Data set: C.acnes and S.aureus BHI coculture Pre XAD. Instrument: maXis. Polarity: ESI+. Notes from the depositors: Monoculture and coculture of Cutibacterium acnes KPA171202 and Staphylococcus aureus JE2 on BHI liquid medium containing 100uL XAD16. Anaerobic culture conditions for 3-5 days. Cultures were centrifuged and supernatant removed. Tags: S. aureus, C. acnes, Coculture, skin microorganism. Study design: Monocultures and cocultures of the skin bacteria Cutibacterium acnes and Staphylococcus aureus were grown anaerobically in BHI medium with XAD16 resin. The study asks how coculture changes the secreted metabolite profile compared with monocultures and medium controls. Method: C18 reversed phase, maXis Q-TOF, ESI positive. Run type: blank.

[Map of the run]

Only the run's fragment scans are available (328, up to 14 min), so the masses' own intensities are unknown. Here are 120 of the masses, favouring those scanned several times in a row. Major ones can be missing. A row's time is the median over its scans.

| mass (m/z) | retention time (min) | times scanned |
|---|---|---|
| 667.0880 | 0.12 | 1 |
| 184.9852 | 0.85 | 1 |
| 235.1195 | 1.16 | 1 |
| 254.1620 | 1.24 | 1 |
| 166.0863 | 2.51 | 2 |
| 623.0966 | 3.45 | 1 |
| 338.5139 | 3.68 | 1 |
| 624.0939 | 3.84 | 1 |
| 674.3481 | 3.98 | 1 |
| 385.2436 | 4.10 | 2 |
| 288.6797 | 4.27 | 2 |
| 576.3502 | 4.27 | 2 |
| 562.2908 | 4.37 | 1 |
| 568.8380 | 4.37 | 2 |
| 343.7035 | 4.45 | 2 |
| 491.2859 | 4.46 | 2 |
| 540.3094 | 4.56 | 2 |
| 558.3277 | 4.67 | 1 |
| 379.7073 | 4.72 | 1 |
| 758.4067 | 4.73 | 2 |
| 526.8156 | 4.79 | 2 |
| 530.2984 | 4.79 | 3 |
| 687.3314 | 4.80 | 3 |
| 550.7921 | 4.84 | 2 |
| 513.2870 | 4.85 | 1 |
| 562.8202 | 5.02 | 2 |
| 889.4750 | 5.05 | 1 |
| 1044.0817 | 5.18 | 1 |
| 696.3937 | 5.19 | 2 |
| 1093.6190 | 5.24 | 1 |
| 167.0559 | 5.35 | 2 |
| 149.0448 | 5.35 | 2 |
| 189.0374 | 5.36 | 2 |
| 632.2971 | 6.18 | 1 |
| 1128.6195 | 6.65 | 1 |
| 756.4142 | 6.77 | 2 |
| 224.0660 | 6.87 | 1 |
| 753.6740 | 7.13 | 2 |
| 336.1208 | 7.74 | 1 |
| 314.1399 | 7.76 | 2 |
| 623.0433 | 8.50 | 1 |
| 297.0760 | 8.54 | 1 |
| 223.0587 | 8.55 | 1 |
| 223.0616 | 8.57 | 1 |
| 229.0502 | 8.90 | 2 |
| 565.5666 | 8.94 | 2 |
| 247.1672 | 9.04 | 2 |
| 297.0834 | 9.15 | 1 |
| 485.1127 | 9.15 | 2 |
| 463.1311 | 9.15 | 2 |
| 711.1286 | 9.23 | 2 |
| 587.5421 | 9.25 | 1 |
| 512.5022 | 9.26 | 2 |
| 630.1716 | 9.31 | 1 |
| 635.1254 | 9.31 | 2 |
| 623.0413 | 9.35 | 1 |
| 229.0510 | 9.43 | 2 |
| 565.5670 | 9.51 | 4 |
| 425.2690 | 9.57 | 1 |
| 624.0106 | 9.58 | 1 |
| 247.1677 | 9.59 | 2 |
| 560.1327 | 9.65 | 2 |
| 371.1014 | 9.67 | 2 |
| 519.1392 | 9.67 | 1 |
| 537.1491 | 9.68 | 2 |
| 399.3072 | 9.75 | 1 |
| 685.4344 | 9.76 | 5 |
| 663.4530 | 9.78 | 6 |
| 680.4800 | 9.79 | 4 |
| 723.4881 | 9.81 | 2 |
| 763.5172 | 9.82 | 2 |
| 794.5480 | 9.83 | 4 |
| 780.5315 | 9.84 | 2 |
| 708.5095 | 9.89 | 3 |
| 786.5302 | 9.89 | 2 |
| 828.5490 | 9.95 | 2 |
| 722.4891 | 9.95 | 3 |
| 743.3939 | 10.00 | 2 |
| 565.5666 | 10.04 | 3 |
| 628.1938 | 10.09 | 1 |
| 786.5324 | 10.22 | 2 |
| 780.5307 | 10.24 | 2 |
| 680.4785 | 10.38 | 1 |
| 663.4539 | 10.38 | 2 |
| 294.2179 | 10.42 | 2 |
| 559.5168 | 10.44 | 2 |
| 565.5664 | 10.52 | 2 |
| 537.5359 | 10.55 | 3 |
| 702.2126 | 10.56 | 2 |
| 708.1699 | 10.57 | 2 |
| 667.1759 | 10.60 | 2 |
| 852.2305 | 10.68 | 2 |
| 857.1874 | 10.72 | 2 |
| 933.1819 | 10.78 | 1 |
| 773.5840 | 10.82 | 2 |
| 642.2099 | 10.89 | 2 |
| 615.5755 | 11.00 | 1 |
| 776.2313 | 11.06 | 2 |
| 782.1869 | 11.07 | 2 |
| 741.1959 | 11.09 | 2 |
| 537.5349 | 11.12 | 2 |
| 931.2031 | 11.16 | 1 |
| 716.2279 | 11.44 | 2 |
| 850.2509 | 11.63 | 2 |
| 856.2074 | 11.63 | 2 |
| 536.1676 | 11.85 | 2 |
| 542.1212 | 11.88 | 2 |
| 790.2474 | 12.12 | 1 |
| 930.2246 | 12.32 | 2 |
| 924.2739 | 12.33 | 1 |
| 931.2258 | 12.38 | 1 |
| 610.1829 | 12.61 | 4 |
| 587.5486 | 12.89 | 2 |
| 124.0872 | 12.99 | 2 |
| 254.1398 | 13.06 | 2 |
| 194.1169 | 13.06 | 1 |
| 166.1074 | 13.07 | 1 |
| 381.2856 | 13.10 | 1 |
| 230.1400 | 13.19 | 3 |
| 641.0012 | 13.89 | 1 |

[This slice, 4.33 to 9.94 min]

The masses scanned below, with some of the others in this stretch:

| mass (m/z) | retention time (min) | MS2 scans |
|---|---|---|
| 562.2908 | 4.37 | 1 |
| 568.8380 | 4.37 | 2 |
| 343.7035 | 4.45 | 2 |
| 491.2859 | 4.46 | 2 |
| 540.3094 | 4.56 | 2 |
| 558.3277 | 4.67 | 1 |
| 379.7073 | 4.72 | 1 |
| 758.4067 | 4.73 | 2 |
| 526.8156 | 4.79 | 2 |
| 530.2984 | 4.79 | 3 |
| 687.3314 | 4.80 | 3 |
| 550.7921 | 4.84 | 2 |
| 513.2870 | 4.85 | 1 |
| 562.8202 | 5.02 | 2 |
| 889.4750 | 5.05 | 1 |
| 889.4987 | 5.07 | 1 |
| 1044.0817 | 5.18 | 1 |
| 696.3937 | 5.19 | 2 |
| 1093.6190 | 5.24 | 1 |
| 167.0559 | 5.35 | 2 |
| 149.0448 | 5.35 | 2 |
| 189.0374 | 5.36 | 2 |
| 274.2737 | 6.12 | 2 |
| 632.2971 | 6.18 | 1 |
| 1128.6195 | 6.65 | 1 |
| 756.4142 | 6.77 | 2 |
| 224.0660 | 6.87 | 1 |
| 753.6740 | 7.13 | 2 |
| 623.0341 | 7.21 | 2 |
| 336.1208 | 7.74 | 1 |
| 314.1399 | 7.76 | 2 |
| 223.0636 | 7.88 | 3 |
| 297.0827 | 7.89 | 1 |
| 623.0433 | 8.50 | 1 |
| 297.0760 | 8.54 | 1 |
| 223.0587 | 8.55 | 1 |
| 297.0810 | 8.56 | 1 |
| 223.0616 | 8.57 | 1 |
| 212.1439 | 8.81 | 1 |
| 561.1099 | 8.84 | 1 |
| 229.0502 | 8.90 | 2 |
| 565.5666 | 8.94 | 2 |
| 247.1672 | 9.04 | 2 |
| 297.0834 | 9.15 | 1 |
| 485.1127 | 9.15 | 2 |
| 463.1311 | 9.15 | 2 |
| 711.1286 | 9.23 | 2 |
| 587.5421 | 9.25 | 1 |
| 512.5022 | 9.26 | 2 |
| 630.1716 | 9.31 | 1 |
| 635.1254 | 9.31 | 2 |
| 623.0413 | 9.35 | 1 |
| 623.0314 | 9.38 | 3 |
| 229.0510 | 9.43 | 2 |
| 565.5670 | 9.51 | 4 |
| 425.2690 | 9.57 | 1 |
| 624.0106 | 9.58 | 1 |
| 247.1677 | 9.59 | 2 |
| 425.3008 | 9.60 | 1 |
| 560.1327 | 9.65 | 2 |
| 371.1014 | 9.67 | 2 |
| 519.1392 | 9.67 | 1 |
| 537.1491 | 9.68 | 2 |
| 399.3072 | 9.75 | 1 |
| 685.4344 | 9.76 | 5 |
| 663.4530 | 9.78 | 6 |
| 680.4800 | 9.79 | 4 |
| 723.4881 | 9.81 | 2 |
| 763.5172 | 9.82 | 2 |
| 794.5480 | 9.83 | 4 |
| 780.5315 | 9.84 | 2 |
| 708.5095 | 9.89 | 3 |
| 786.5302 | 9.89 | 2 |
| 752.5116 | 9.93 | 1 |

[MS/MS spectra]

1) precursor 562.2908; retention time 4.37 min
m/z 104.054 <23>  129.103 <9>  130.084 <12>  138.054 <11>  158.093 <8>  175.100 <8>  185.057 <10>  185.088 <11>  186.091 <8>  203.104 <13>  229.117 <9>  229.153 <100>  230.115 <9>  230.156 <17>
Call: C24H44N5O8S+; most likely C24H43N5O8S as [M+H]+. No structure assigned. This scan alone may not settle the call.
Peak assignments: 104.054 C4H10NS+; 129.103 C6H13N2O+; 138.054 C5H6N4O+•; 186.091 C12H12NO+; 203.104 C8H15N2O4+

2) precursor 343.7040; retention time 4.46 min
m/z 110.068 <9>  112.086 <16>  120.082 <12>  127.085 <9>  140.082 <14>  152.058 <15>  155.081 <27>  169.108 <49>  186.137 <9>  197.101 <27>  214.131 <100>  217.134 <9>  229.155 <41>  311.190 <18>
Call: By mass alone: 140.082 C6H10N3O+.

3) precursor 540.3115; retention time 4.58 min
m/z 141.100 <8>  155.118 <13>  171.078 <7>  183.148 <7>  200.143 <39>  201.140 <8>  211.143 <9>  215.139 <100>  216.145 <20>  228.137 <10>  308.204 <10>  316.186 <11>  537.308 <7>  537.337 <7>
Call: By mass alone: 155.118 C8H15N2O+.

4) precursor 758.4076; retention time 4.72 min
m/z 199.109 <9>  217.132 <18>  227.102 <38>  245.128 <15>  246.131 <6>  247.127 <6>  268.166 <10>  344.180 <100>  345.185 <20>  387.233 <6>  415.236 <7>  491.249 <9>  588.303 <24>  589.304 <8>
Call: C37H56N7O10+; most likely C37H55N7O10 as [M+H]+. No structure assigned.
Possible structures for C37H55N7O10 [M+H]+ (probability): CC(NC(=O)C(N)C(C)C)C(=O)N1CCCC1C(=O)NC(Cc1ccccc1)C(=O)N1CCCC1C(=O)NC(CCC(=O)O)C(=O)NC(C(=O)O)C(C)C (in silico), p=0.22; other, p=0.78
Peak assignments: 199.109 C9H15N2O3+; 227.102 C10H15N2O4+; 245.128 C14H17N2O2+; 268.166 C13H22N3O3+; 491.249 C24H35N4O7+; 588.303 C29H42N5O8+

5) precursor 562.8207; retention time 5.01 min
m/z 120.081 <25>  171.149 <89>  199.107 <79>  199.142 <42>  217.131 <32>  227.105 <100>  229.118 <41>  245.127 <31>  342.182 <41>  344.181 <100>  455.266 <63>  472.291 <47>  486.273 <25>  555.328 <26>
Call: By mass alone: 120.081 C8H10N+.

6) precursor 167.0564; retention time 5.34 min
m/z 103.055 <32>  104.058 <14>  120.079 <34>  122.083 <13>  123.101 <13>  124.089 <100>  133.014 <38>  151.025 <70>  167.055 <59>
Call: Best ion formula, uncertain: C6H7N4O2+. The call may need more than this one scan. Much of the strong signal is not assigned to this ion.

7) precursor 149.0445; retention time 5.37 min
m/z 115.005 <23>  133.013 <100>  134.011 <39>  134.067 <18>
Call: C5H9O5+; most likely C5H8O5 as [M+H]+. No structure assigned.
Peak assignments: 133.013 C4H5O5+ loss of CH4

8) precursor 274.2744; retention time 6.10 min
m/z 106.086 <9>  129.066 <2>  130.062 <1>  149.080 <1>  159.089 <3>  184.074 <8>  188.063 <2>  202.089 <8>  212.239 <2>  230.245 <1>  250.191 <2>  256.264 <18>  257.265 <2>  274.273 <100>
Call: Precursor loses H2O to 256.264. By mass alone: 106.086 C4H12NO2+.

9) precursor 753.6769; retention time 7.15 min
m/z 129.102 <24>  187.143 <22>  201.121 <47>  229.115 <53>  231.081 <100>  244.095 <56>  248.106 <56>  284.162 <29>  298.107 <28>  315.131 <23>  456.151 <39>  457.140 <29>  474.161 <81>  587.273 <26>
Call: By mass alone: 129.102 C6H13N2O+.

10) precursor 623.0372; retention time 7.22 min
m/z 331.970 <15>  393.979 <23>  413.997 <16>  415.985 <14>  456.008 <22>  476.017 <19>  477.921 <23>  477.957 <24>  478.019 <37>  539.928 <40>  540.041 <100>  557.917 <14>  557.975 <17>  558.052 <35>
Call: Likely inorganic or metal-containing ion.

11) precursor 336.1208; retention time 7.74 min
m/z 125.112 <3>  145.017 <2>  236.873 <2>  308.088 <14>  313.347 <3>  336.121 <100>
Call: Best ion formula, uncertain: C18H19NNaO4+.
Possible structures for C18H19NO4 [M+Na]+ (probability): diethyl 2-[(naphthalen-1-ylamino)methylidene]propanedioate, CCOC(=O)C(=CNc1cccc2ccccc12)C(=O)OCC, p=0.13; other, p=0.87
Peak assignments: 308.088 C16H15NNaO4+ loss of C2H4; 336.121 C18H19NNaO4+ (precursor)

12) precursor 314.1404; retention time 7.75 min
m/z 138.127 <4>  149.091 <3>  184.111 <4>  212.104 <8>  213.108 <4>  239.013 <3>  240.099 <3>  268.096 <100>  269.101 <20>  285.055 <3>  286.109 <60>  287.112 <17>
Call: Best structure, with high confidence: Coumarin 314, CCOC(=O)c1cc2cc3c4c(c2oc1=O)CCCN4CCC3 (C18H19NO4, [M+H]+).
Possible structures for C18H19NO4 [M+H]+ (probability): Coumarin 314, CCOC(=O)c1cc2cc3c4c(c2oc1=O)CCCN4CCC3, p=0.92; other, p=0.08
Peak assignments: 184.111 C13H14N+; 268.096 C16H14NO3+ loss of C2H6O; 286.109 C16H16NO4+ loss of C2H4

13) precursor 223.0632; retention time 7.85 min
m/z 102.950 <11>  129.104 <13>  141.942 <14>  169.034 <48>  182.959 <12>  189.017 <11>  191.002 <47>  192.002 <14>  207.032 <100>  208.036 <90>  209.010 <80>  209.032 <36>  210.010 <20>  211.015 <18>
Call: Likely metal adduct ion.

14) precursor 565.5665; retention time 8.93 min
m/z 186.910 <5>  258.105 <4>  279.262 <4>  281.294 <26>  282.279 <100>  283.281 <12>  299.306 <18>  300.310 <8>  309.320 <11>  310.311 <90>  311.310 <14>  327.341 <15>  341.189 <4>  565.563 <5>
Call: [M+H]+ of C36H72N2O2; probably N-[2-(hexadecanoylamino)ethyl]octadecanamide, CCCCCCCCCCCCCCCCCC(=O)NCCNC(=O)CCCCCCCCCCCCCCC or a near isomer.
Peak assignments: 281.294 C18H37N2+; 282.279 C18H36NO+; 299.306 C18H39N2O+; 310.311 C20H40NO+; 565.563 C36H73N2O2+ (precursor)

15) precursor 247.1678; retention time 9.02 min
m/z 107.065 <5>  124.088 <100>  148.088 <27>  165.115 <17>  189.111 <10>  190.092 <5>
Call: Best ion formula, uncertain: C12H19N6+. The call may need more than this one scan.

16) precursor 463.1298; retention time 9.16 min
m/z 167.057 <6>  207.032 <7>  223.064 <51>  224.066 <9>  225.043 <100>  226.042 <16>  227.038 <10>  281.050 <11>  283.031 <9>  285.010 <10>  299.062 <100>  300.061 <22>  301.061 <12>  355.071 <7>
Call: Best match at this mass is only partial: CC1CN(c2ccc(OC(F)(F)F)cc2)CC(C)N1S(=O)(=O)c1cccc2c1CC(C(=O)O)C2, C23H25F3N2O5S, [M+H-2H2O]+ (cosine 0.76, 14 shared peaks).

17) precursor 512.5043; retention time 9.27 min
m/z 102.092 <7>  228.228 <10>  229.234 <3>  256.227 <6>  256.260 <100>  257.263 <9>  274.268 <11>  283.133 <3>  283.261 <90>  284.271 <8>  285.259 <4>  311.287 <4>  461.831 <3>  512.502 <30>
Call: Composition C32H66NO3+; not identified further. This scan alone may not settle the call.

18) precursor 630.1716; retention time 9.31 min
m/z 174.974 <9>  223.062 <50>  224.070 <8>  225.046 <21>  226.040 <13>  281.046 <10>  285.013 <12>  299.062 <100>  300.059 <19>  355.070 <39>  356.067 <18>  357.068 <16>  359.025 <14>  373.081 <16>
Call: Likely siloxane background ion.

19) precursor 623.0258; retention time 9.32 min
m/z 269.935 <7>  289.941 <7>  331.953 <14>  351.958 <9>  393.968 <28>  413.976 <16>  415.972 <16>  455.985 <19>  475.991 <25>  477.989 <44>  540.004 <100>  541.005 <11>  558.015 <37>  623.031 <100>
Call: Likely inorganic or metal-containing ion.

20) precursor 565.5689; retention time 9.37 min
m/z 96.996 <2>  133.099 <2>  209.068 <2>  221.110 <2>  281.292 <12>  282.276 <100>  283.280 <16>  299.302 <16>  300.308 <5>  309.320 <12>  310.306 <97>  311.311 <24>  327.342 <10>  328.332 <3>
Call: Best ion formula, uncertain: C36H73N2O2+. This scan alone may not settle the call. Much of the strong signal is not assigned to this ion.

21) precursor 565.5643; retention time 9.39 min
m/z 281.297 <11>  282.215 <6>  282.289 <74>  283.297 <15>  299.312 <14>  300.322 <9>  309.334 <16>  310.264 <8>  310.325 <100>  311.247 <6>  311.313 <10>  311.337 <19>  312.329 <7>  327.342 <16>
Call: Composition C36H73N2O2+; not identified further. This scan alone may not settle the call. Much of the strong signal is not assigned to this ion.

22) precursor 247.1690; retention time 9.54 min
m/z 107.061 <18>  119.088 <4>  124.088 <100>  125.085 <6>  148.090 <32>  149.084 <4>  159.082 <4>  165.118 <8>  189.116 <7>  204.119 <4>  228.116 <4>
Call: Best ion formula, uncertain: C16H23O2+. The call may need more than this one scan.

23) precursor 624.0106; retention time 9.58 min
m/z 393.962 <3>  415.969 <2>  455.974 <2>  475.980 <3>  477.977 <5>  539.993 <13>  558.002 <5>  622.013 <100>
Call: Likely inorganic or metal-containing ion.

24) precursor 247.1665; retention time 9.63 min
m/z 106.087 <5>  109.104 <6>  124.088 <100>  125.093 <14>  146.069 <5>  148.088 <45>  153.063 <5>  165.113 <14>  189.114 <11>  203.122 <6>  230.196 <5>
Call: Best ion formula, uncertain: C12H19N6+. This scan alone may not settle the call.
Peak assignments: 124.088 C6H10N3+; 165.113 C8H13N4+ loss of C4H6N2; 189.114 C10H13N4+ loss of C2H6N2

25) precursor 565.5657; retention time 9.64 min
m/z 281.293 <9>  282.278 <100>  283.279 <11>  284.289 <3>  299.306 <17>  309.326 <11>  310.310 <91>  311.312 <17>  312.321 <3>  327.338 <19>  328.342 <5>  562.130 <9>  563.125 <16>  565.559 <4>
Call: [M+H]+ of C36H72N2O2; probably N-[2-(hexadecanoylamino)ethyl]octadecanamide, CCCCCCCCCCCCCCCCCC(=O)NCCNC(=O)CCCCCCCCCCCCCCC or a near isomer.
Peak assignments: 282.278 C18H36NO+; 299.306 C18H39N2O+; 309.326 C20H41N2+; 310.310 C20H40NO+; 327.338 C20H43N2O+

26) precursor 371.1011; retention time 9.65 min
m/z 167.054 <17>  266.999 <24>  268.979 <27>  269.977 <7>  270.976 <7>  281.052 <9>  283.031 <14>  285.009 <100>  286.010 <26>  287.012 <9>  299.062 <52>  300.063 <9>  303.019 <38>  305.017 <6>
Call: Likely siloxane background ion.

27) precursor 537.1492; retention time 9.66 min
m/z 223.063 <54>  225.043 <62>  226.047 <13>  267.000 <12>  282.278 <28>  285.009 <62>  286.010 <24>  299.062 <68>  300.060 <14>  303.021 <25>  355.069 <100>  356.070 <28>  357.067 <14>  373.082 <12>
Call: Likely siloxane background ion.

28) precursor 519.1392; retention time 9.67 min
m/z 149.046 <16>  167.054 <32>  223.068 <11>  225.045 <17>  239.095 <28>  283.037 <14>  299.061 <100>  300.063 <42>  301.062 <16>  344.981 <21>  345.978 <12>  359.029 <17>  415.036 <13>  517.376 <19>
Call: Likely siloxane background ion.

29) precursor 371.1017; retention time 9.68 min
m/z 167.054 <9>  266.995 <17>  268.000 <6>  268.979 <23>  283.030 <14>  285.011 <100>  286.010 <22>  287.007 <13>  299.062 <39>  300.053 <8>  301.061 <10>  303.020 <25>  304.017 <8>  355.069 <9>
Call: Likely siloxane background ion.

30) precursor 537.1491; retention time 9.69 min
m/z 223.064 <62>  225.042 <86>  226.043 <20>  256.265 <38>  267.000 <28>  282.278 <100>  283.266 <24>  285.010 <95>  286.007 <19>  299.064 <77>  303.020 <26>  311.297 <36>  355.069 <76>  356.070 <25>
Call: Likely siloxane background ion.

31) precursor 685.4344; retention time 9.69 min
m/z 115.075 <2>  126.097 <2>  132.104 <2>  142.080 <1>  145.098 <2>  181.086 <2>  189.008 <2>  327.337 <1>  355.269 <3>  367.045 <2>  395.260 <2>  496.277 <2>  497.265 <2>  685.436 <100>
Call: Composition C42H63NaO4P+; not identified further. Another ion of the same compound would help confirm this.

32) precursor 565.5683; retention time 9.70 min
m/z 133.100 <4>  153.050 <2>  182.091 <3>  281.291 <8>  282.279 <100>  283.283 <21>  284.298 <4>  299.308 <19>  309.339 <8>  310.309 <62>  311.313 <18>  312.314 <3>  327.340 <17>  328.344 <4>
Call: [M+H]+ of C36H72N2O2; a weak lead is N-[2-(hexadecanoylamino)ethyl]octadecanamide, CCCCCCCCCCCCCCCCCC(=O)NCCNC(=O)CCCCCCCCCCCCCCC or something close to it. This scan alone may not settle the call.
Peak assignments: 282.279 C18H36NO+; 310.309 C20H40NO+

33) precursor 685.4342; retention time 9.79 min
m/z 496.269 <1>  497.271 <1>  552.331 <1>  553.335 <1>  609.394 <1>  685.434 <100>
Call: Best ion formula, uncertain: C42H63NaO4P+. Another ion of the same compound would help confirm this.

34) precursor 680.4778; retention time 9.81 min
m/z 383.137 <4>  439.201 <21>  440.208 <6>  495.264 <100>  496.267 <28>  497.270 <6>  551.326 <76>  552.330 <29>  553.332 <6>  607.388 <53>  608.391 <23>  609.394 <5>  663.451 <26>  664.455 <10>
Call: [M+NH4]+ of C42H63O4P, probably Tris(2,4-di-tert-butylphenyl)phosphate, CC(C)(C)c1ccc(OP(=O)(Oc2ccc(C(C)(C)C)cc2C(C)(C)C)Oc2ccc(C(C)(C)C)cc2C(C)(C)C)c(C(C)(C)C)c1. Class: Organic phosphoric acids and derivatives.
Possible structures for C42H63O4P [M+NH4]+ (probability): Tris(2,4-di-tert-butylphenyl)phosphate, CC(C)(C)c1ccc(OP(=O)(Oc2ccc(C(C)(C)C)cc2C(C)(C)C)Oc2ccc(C(C)(C)C)cc2C(C)(C)C)c(C(C)(C)C)c1, p=0.80; other, p=0.20
Peak assignments: 439.201 C26H32O4P+; 495.264 C30H40O4P+; 551.326 C34H48O4P+; 607.388 C38H56O4P+ loss of C4H11N; 663.451 C42H64O4P+ loss of NH3

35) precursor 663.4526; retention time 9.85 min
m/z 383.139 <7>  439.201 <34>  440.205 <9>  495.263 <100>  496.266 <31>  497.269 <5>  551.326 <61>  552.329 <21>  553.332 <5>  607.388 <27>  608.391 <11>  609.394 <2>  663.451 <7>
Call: Comes out with scan 34, and the two masses fit one molecule, C42H63O4P, as [M+NH4]+ there and [M+H]+ here. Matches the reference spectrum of Tris(2,4-di-tert-butylphenyl)phosphate. Formula C42H63O4P, ion [M+H]+, structure c1cc(OP(=O)(Oc2ccc(C(C)(C)C)cc2C(C)(C)C)Oc2ccc(C(C)(C)C)cc2C(C)(C)C)c(C(C)(C)C)cc1C(C)(C)C.
Peak assignments: 383.139 C22H24O4P+; 439.201 C26H32O4P+; 551.326 C34H48O4P+; 663.451 C42H64O4P+ (precursor)

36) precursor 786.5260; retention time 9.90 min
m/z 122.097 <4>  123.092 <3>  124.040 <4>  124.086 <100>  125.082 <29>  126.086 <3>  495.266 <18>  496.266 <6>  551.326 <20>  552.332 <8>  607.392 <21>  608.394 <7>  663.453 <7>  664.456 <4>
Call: By mass alone: 125.082 C5H9N4+, 124.086 C6H10N3+.

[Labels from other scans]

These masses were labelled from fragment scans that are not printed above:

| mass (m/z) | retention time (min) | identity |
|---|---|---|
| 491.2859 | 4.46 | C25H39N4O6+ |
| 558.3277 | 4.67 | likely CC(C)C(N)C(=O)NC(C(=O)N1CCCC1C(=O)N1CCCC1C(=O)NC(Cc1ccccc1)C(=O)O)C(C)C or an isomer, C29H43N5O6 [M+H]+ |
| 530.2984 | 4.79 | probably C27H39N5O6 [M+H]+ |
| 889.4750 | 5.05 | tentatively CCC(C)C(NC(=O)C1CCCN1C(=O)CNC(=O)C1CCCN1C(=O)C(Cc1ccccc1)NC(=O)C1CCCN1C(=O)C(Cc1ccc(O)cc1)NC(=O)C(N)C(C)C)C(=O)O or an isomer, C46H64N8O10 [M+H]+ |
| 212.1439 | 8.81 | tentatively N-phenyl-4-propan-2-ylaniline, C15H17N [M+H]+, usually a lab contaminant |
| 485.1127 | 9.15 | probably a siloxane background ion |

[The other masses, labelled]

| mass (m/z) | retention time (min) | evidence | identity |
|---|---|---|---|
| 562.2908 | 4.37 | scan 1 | probably C24H43N5O8S [M+H]+ |
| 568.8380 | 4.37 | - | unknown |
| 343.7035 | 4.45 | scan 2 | unknown |
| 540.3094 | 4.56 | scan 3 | unknown |
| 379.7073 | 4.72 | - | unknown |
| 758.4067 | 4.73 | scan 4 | probably C37H55N7O10 [M+H]+ |
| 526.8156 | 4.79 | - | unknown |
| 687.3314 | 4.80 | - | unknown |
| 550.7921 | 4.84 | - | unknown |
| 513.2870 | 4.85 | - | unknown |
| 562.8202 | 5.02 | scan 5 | unknown |
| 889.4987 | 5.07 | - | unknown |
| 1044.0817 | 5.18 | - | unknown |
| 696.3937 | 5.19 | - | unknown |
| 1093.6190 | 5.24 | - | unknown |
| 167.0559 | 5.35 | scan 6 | tentatively C6H7N4O2+ (the spectrum may be mixed) |
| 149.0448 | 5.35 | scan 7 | probably C5H8O5 [M+H]+ |
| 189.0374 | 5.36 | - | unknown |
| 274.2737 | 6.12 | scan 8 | unknown |
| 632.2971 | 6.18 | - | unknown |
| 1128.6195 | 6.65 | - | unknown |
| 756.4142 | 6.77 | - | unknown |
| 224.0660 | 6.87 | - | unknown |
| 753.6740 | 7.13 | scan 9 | unknown |
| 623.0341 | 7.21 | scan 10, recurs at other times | probably an inorganic or metal-containing ion (perhaps background, or a peak's tail) |
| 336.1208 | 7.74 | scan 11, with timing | probably [M+Na]+ of the molecule that gives 314.1399 (Coumarin 314), usually a lab contaminant |
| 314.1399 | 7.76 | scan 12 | Coumarin 314, C18H19NO4 [M+H]+, usually a lab contaminant |
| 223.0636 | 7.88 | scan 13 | probably a metal adduct ion |
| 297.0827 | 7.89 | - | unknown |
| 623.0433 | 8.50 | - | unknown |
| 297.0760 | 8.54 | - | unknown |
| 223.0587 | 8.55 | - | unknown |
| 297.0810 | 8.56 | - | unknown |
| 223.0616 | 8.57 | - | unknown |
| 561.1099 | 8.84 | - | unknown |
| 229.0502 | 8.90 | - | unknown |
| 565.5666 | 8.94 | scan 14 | likely N-[2-(hexadecanoylamino)ethyl]octadecanamide or an isomer, C36H72N2O2 [M+H]+, usually a lab contaminant |
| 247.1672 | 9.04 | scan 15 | tentatively C12H19N6+ |
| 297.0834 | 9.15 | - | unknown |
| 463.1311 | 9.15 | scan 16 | unknown |
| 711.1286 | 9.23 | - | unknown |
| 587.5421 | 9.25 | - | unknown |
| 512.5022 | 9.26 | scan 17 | probably C32H66NO3+ |
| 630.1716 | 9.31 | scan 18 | probably a siloxane background ion |
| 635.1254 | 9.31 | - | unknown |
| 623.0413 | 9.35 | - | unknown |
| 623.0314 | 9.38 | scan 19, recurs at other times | probably an inorganic or metal-containing ion (perhaps background, or a peak's tail) |
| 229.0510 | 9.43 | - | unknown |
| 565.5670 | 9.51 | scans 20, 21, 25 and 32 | likely N-[2-(hexadecanoylamino)ethyl]octadecanamide or an isomer, C36H72N2O2 [M+H]+, usually a lab contaminant |
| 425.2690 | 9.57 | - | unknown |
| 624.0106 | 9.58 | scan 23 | probably an inorganic or metal-containing ion |
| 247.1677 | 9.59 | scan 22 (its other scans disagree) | tentatively C16H23O2+ |
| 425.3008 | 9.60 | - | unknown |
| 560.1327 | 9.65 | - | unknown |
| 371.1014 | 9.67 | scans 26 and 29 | probably a siloxane background ion |
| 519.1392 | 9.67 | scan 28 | probably a siloxane background ion |
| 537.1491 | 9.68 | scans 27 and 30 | probably a siloxane background ion |
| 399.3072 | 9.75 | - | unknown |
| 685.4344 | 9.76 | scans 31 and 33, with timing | probably [M+Na]+ of the molecule that gives 663.4530 (putatively Tris(2,4-di-tert-butylphenyl)phosphate), usually a lab contaminant |
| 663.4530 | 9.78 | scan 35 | putatively Tris(2,4-di-tert-butylphenyl)phosphate, C42H63O4P [M+H]+, usually a lab contaminant |
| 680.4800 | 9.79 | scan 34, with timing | probably [M+NH4]+ of the molecule that gives 663.4530 (putatively Tris(2,4-di-tert-butylphenyl)phosphate), usually a lab contaminant |
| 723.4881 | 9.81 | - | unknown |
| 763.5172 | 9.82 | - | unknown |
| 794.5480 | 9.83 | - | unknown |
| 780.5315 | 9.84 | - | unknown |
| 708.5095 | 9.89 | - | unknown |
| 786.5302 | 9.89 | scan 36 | unknown |
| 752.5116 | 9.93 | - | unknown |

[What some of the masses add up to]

- At 7.76 min, 2 masses probably come from one molecule, Coumarin 314 (C18H19NO4), usually a lab contaminant: 314.1399 [M+H]+ and 336.1208 [M+Na]+.
- At 9.78 min, 3 masses probably come from one molecule, putatively Tris(2,4-di-tert-butylphenyl)phosphate (C42H63O4P), usually a lab contaminant: 663.4530 [M+H]+, 685.4344 [M+Na]+ and 680.4800 [M+NH4]+.